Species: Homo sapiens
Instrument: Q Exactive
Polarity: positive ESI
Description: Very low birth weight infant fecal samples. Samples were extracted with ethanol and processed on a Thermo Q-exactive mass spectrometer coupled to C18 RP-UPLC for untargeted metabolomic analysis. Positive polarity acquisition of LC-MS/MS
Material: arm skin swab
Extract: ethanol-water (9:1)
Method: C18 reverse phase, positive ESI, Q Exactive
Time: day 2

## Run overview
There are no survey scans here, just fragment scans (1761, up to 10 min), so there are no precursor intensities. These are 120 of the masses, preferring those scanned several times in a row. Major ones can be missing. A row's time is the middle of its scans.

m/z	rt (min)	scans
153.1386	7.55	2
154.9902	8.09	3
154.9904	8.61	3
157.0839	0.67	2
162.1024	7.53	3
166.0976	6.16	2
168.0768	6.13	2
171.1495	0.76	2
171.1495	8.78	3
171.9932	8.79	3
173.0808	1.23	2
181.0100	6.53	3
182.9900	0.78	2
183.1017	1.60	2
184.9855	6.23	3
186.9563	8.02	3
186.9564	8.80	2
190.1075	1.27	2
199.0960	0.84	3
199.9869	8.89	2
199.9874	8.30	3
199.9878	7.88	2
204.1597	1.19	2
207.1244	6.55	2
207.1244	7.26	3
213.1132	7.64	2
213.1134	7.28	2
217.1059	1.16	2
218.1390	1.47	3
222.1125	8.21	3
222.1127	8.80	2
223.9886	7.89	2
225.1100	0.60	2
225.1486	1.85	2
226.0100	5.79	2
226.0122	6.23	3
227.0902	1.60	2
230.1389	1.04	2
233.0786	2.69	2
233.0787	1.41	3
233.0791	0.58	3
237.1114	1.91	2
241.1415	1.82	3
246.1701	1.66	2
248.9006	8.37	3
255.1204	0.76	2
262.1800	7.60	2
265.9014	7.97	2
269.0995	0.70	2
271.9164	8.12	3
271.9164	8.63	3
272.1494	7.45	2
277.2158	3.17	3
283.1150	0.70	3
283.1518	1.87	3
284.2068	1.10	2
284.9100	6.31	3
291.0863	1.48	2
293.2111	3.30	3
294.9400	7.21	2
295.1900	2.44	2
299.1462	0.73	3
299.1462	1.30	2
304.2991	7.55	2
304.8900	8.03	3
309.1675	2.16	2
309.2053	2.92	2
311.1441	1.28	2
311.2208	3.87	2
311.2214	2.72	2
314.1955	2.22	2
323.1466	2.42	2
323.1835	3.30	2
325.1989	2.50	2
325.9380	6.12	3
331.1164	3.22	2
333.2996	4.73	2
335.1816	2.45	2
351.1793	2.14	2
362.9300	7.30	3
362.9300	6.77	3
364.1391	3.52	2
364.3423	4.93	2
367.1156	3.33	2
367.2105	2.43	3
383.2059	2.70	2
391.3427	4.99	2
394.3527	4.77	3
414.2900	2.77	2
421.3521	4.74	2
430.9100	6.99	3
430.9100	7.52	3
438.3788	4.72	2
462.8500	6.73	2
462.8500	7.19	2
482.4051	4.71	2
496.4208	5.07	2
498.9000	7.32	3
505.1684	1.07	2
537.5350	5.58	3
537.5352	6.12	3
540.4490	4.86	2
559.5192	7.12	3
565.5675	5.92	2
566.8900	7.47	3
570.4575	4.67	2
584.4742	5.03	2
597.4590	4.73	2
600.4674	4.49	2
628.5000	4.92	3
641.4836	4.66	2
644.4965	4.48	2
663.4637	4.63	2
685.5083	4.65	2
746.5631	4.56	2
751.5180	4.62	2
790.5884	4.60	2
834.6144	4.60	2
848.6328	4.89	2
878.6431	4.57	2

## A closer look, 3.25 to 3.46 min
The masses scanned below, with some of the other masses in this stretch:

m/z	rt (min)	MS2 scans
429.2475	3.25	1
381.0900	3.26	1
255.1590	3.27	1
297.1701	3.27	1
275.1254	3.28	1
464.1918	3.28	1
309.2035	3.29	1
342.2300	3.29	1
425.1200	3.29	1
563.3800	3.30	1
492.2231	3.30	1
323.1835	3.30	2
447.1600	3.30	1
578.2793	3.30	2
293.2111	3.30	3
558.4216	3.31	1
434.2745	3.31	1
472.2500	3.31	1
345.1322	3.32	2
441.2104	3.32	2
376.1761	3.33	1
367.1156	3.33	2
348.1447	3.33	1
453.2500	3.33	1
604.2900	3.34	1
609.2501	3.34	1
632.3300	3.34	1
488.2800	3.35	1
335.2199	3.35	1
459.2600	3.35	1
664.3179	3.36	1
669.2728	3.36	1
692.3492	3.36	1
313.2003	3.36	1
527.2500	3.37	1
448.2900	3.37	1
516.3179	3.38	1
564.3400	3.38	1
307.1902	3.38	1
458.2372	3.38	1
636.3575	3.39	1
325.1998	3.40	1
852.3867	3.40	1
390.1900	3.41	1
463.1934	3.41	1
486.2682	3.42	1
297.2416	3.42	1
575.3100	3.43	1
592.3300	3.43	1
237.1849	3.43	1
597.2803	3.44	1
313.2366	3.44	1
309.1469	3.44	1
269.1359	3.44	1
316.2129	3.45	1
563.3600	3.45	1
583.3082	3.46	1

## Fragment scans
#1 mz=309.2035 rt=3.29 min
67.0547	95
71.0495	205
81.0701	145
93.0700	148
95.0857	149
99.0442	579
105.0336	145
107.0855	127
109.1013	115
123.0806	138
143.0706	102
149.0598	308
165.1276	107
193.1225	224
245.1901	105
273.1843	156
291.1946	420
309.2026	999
Formula candidates: C16H30NaO4+ 0.15. Fragments with one fitting formula: 107.0855 C8H11+, 95.0857 C7H11+, 93.0700 C7H9+, 81.0701 C6H9+, 71.0495 C4H7O+.

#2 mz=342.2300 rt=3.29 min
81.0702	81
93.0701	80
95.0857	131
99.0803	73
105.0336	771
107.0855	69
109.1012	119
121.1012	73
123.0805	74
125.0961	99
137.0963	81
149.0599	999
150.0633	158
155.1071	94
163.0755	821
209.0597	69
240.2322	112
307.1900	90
Fragments with one fitting formula: 155.1071 C9H15O2+, 109.1012 C8H13+, 95.0857 C7H11+, 93.0701 C7H9+, 81.0702 C6H9+.

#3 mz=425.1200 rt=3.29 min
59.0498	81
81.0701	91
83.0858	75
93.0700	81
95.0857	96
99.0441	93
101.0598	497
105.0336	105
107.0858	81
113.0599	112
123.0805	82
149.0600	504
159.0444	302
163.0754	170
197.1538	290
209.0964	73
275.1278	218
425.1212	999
Formula candidates: C18H21N2O10+ 0.18. Fragments with one fitting formula: 107.0858 C8H11+, 95.0857 C7H11+, 93.0700 C7H9+, 81.0701 C6H9+, 59.0498 C3H7O+.

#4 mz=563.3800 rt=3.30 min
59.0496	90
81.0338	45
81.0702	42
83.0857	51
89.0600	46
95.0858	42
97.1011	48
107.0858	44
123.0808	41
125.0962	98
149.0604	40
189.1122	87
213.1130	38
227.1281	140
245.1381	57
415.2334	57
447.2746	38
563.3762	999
[M+Na]+ of C27H56O10; best candidate, uncertain: PPG (9), CC(O)COC(C)COC(C)COC(C)COC(C)COC(C)COC(C)COC(C)COC(C)CO. This ion alone may not settle the call. Confidence 0.50.

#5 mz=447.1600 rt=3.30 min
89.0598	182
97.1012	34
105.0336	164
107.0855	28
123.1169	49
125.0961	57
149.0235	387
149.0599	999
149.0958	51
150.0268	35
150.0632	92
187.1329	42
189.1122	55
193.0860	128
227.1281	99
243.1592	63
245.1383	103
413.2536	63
Formula candidates: C18H27N2O11+ 0.19. Fragments with one fitting formula: 89.0598 C4H9O2+.

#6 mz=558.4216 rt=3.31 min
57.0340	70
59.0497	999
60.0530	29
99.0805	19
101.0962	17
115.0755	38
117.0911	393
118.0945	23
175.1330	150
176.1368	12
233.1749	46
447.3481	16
Appears at about the same time as scan 4, and the two masses fit one molecule, C27H56O10, as [M+Na]+ there and [M+NH4]+ here. Assigned ions: 233.1749 C12H25O4+, 175.1330 C9H19O3+, 117.0911 C6H13O2+, 59.0497 C3H7O+, 57.0340 C3H5O+. [M+NH4]+ of C27H56O10: PPG (9), CC(O)COC(C)COC(C)COC(C)COC(C)COC(C)COC(C)COC(C)COC(C)CO. Confidence 0.97. Likely class: Organooxygen compounds.
Candidates for C27H56O10 [M+NH4]+, with the chance of each: 97% PPG (9), CC(O)COC(C)COC(C)COC(C)COC(C)COC(C)COC(C)COC(C)COC(C)CO; 3% none of these

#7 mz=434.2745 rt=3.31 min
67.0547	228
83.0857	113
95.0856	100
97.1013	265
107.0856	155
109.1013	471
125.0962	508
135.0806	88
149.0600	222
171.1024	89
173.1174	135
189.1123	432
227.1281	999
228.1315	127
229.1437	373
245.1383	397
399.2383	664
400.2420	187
Peaks explained: 399.2383 C21H35O7+, 245.1383 C12H21O5+, 227.1281 C12H19O4+, 189.1123 C9H17O4+, 125.0962 C8H13O+, 109.1013 C8H13+. Ion C21H40NO8+, likely [M+NH4]+ of C21H36O8; structure open. Confidence 0.97.

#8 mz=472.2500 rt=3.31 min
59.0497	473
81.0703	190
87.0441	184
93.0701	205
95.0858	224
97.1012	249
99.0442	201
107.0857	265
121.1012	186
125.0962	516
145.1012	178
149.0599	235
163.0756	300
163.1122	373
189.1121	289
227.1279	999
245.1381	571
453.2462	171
Fragments with one fitting formula: 163.1122 C11H15O+, 107.0857 C8H11+, 97.1012 C7H13+, 95.0858 C7H11+, 59.0497 C3H7O+.

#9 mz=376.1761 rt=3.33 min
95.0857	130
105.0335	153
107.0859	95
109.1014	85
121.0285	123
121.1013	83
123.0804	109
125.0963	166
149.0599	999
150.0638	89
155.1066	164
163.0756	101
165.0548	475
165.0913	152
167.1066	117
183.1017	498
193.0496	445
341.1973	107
Ion formula probably C20H26NO6+. A better scan would help confirm this. Confidence 0.79.

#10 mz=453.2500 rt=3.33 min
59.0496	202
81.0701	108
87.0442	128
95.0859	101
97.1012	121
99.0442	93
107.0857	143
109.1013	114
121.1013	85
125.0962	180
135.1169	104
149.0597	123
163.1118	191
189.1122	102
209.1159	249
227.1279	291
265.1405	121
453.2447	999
The ion at 227.1279 would be the monomer if this is a proton-bound dimer. Fragments with one fitting formula: 109.1013 C8H13+, 107.0857 C8H11+, 97.1012 C7H13+, 87.0442 C4H7O2+, 59.0496 C3H7O+.

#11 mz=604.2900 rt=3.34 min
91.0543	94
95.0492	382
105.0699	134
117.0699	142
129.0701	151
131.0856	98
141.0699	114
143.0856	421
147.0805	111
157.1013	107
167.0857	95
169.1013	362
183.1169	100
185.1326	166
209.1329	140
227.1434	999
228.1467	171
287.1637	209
Formula candidates: C35H42NO8+ 0.15. Fragments with one fitting formula: 169.1013 C13H13+, 143.0856 C11H11+, 129.0701 C10H9+, 117.0699 C9H9+, 105.0699 C8H9+.

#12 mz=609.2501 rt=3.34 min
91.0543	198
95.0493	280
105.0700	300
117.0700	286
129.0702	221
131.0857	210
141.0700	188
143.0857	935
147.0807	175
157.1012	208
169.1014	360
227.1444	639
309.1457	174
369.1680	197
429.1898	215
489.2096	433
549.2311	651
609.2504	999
Assigned product ions: 227.1444 C16H19O+, 169.1014 C13H13+, 143.0857 C11H11+, 105.0700 C8H9+. Ion C28H42NaO13+, likely [M+Na]+ of C28H42O13; structure open. Confidence 0.84.

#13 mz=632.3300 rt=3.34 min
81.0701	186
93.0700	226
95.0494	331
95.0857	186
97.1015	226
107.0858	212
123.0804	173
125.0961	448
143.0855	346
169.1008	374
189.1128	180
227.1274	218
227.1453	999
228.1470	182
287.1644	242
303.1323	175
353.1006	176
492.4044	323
Assigned product ions: 169.1008 C13H13+, 125.0961 C8H13O+. Ion C30H50NO13+, likely [M+NH4]+ of C30H46O13; structure open. Confidence 0.76.

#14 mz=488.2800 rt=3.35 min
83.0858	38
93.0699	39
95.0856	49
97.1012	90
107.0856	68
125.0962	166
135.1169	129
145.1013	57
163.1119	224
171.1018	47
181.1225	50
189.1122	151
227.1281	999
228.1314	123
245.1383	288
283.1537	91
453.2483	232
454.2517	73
Fragments with one fitting formula: 145.1013 C11H13+, 135.1169 C10H15+, 107.0856 C8H11+, 97.1012 C7H13+.

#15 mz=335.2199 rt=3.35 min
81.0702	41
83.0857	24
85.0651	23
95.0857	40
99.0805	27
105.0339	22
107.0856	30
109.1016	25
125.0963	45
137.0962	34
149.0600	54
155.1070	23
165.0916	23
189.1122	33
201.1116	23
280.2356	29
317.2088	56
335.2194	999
Composition C20H31O4+; not identified further. A better scan would help confirm this. Confidence 0.96.

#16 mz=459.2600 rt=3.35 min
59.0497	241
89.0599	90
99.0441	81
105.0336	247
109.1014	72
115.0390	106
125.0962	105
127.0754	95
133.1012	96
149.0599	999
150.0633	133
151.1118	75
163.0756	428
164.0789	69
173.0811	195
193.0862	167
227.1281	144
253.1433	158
Composition C23H39O9+; not identified further. A better scan would help confirm this. Confidence 0.92.

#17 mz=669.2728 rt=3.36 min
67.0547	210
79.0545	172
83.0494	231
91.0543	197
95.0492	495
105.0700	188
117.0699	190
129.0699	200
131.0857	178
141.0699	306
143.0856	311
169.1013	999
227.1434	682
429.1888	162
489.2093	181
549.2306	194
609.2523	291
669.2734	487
Ion C30H46NaO15+, likely [M+Na]+ of C30H46O15; structure open. This ion alone may not settle the call. Confidence 0.86.

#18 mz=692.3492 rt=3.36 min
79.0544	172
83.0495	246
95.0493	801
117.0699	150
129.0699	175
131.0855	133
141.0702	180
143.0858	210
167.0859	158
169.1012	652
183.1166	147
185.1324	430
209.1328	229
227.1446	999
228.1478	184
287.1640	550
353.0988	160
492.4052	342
Fragments with one fitting formula: 169.1012 C13H13+, 143.0858 C11H11+, 141.0702 C11H9+, 129.0699 C10H9+, 83.0495 C5H7O+.

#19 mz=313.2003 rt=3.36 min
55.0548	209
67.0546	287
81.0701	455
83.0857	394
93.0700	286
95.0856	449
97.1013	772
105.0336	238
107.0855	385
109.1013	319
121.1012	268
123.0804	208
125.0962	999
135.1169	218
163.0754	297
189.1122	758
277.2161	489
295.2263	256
Fragments: 189.1122 C9H17O4+, 125.0962 C8H13O+, 97.1013 C7H13+, 81.0701 C6H9+. Ion formula probably C17H29O5+. Confidence 0.88.

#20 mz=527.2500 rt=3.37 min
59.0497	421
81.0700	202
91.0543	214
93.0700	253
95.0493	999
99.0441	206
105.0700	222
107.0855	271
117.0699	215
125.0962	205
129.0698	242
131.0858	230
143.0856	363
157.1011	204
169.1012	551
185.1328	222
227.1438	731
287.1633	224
Fragment formulas: 227.1438 C16H19O+, 169.1012 C13H13+, 95.0493 C6H7O+, 59.0497 C3H7O+. Ion C26H39O11+, likely [M+H]+ of C26H38O11; structure open. Confidence 0.86.

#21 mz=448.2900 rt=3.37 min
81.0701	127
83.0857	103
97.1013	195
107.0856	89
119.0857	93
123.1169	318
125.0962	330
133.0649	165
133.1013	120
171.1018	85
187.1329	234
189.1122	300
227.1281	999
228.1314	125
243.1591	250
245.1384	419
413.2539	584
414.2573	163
Ion formula probably C22H42NO8+.

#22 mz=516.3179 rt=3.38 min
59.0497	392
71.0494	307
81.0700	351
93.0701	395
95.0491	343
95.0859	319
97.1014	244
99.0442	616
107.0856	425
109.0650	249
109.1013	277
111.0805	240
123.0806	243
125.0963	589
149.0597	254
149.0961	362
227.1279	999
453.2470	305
Fragment formulas: 227.1279 C12H19O4+, 125.0963 C8H13O+, 107.0856 C8H11+, 99.0442 C5H7O2+. Ion formula probably C26H46NO9+. Confidence 0.51.
Candidates for C26H42O9 [M+NH4]+, with the chance of each: 43% Pseudomonic acid D, CC(=CC(=O)OCCCCC=CCCC(=O)O)CC1OCC(CC2OC2C(C)C(C)O)C(O)C1O; 57% none of these

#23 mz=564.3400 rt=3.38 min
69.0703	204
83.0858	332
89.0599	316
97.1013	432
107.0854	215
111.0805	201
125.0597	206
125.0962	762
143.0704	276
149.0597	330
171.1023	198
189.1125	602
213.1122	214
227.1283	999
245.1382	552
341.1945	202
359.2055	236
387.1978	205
Fragment formulas: 245.1382 C12H21O5+, 227.1283 C12H19O4+, 189.1125 C9H17O4+, 125.0962 C8H13O+, 97.1013 C7H13+, 83.0858 C6H11+. Ion formula probably C27H50NO11+.

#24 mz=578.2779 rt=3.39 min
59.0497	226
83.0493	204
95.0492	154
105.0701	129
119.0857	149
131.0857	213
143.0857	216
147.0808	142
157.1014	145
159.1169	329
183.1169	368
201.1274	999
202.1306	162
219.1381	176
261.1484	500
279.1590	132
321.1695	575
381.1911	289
Peaks explained: 381.1911 C20H29O7+, 321.1695 C18H25O5+, 261.1484 C16H21O3+, 201.1274 C14H17O+, 183.1169 C14H15+, 159.1169 C12H15+. Ion formula probably C26H44NO13+. Confidence 0.65.

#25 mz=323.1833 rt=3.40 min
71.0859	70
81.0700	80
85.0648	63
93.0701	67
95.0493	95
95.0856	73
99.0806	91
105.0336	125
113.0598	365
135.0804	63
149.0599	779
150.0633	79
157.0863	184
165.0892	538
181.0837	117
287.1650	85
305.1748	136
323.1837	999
Ion formula probably C18H27O5+. A better scan would help confirm this. Confidence 0.67.

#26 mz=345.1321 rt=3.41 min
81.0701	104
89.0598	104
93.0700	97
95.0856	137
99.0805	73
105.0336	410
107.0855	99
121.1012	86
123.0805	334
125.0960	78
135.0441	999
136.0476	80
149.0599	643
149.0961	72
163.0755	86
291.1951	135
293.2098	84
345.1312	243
Ion formula probably C17H22NaO6+. This ion alone may not settle the call. Confidence 0.60.

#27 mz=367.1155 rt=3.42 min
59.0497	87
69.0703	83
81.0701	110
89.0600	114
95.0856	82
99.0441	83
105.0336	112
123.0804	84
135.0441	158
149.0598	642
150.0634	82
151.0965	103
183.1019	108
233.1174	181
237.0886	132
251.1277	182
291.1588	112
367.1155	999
Ion formula probably C19H20NaO6+. A better scan would help confirm this. Confidence 0.65.

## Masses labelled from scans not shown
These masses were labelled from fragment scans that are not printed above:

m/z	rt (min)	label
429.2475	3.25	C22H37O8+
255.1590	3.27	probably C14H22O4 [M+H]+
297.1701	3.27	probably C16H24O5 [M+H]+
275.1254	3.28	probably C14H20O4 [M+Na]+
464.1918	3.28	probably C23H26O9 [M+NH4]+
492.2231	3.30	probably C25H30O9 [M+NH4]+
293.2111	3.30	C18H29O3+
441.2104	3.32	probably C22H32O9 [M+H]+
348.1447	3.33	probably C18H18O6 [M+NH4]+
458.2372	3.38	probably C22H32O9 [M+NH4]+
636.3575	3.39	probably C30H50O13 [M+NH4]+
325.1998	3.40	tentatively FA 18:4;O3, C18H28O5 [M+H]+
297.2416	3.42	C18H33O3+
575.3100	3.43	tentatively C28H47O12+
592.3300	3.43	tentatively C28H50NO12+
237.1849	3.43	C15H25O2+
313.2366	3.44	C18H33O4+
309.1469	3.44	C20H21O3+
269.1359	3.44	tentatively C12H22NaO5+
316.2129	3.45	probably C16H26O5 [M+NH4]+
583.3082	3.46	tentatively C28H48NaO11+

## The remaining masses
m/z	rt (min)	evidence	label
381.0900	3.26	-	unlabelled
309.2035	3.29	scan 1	unlabelled
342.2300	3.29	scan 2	unlabelled
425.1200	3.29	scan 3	unlabelled
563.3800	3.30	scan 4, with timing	probably [M+Na]+ of the molecule that gives 558.4216 (PPG (9)), usually a lab contaminant
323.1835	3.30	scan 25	tentatively C18H27O5+
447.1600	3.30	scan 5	unlabelled
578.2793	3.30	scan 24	tentatively C26H44NO13+
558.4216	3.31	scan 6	PPG (9), C27H56O10 [M+NH4]+, usually a lab contaminant
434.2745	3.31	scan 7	probably C21H36O8 [M+NH4]+
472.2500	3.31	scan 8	unlabelled
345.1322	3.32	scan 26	tentatively C17H22NaO6+
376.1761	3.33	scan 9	tentatively C20H26NO6+
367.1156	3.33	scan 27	tentatively C19H20NaO6+
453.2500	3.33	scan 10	unlabelled
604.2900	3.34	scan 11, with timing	probably [M+NH4]+ of the molecule that gives 609.2501 (C28H42O13)
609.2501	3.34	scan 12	probably C28H42O13 [M+Na]+
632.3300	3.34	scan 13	probably C30H46O13 [M+NH4]+
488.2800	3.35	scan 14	unlabelled
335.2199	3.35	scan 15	probably C20H31O4+
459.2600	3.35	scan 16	probably C23H39O9+
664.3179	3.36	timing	probably [M+NH4]+ of the molecule that gives 669.2728 (C30H46O15)
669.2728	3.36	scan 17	probably C30H46O15 [M+Na]+
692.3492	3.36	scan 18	unlabelled
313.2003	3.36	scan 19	tentatively C17H29O5+
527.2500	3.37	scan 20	probably C26H38O11 [M+H]+
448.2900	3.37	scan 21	tentatively C22H42NO8+
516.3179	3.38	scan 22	tentatively C26H46NO9+
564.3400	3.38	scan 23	tentatively C27H50NO11+
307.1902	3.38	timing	probably [M+H-H2O]+ of the molecule that gives 325.1998 (tentatively FA 18:4;O3)
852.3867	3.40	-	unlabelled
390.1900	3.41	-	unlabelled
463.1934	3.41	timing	probably [M+Na]+ of the molecule that gives 458.2372 (C22H32O9)
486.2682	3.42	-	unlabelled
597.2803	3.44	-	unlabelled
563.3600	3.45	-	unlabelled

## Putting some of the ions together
- At 3.31 min, 2 masses probably come from one molecule, PPG (9) (C27H56O10), usually a lab contaminant: 558.4216 [M+NH4]+ and 563.3800 [M+Na]+.
- At 3.34 min, 2 masses probably come from one molecule, C28H42O13: 609.2501 [M+Na]+ and 604.2900 [M+NH4]+.
- At 3.36 min, 2 masses probably come from one molecule, C30H46O15: 669.2728 [M+Na]+ and 664.3179 [M+NH4]+.
- At 3.38 min, 2 masses probably come from one molecule, C22H32O9: 458.2372 [M+NH4]+ and 463.1934 [M+Na]+.
- At 3.40 min, 2 masses probably come from one molecule, tentatively FA 18:4;O3 (C18H28O5): 325.1998 [M+H]+ and 307.1902 [M+H-H2O]+.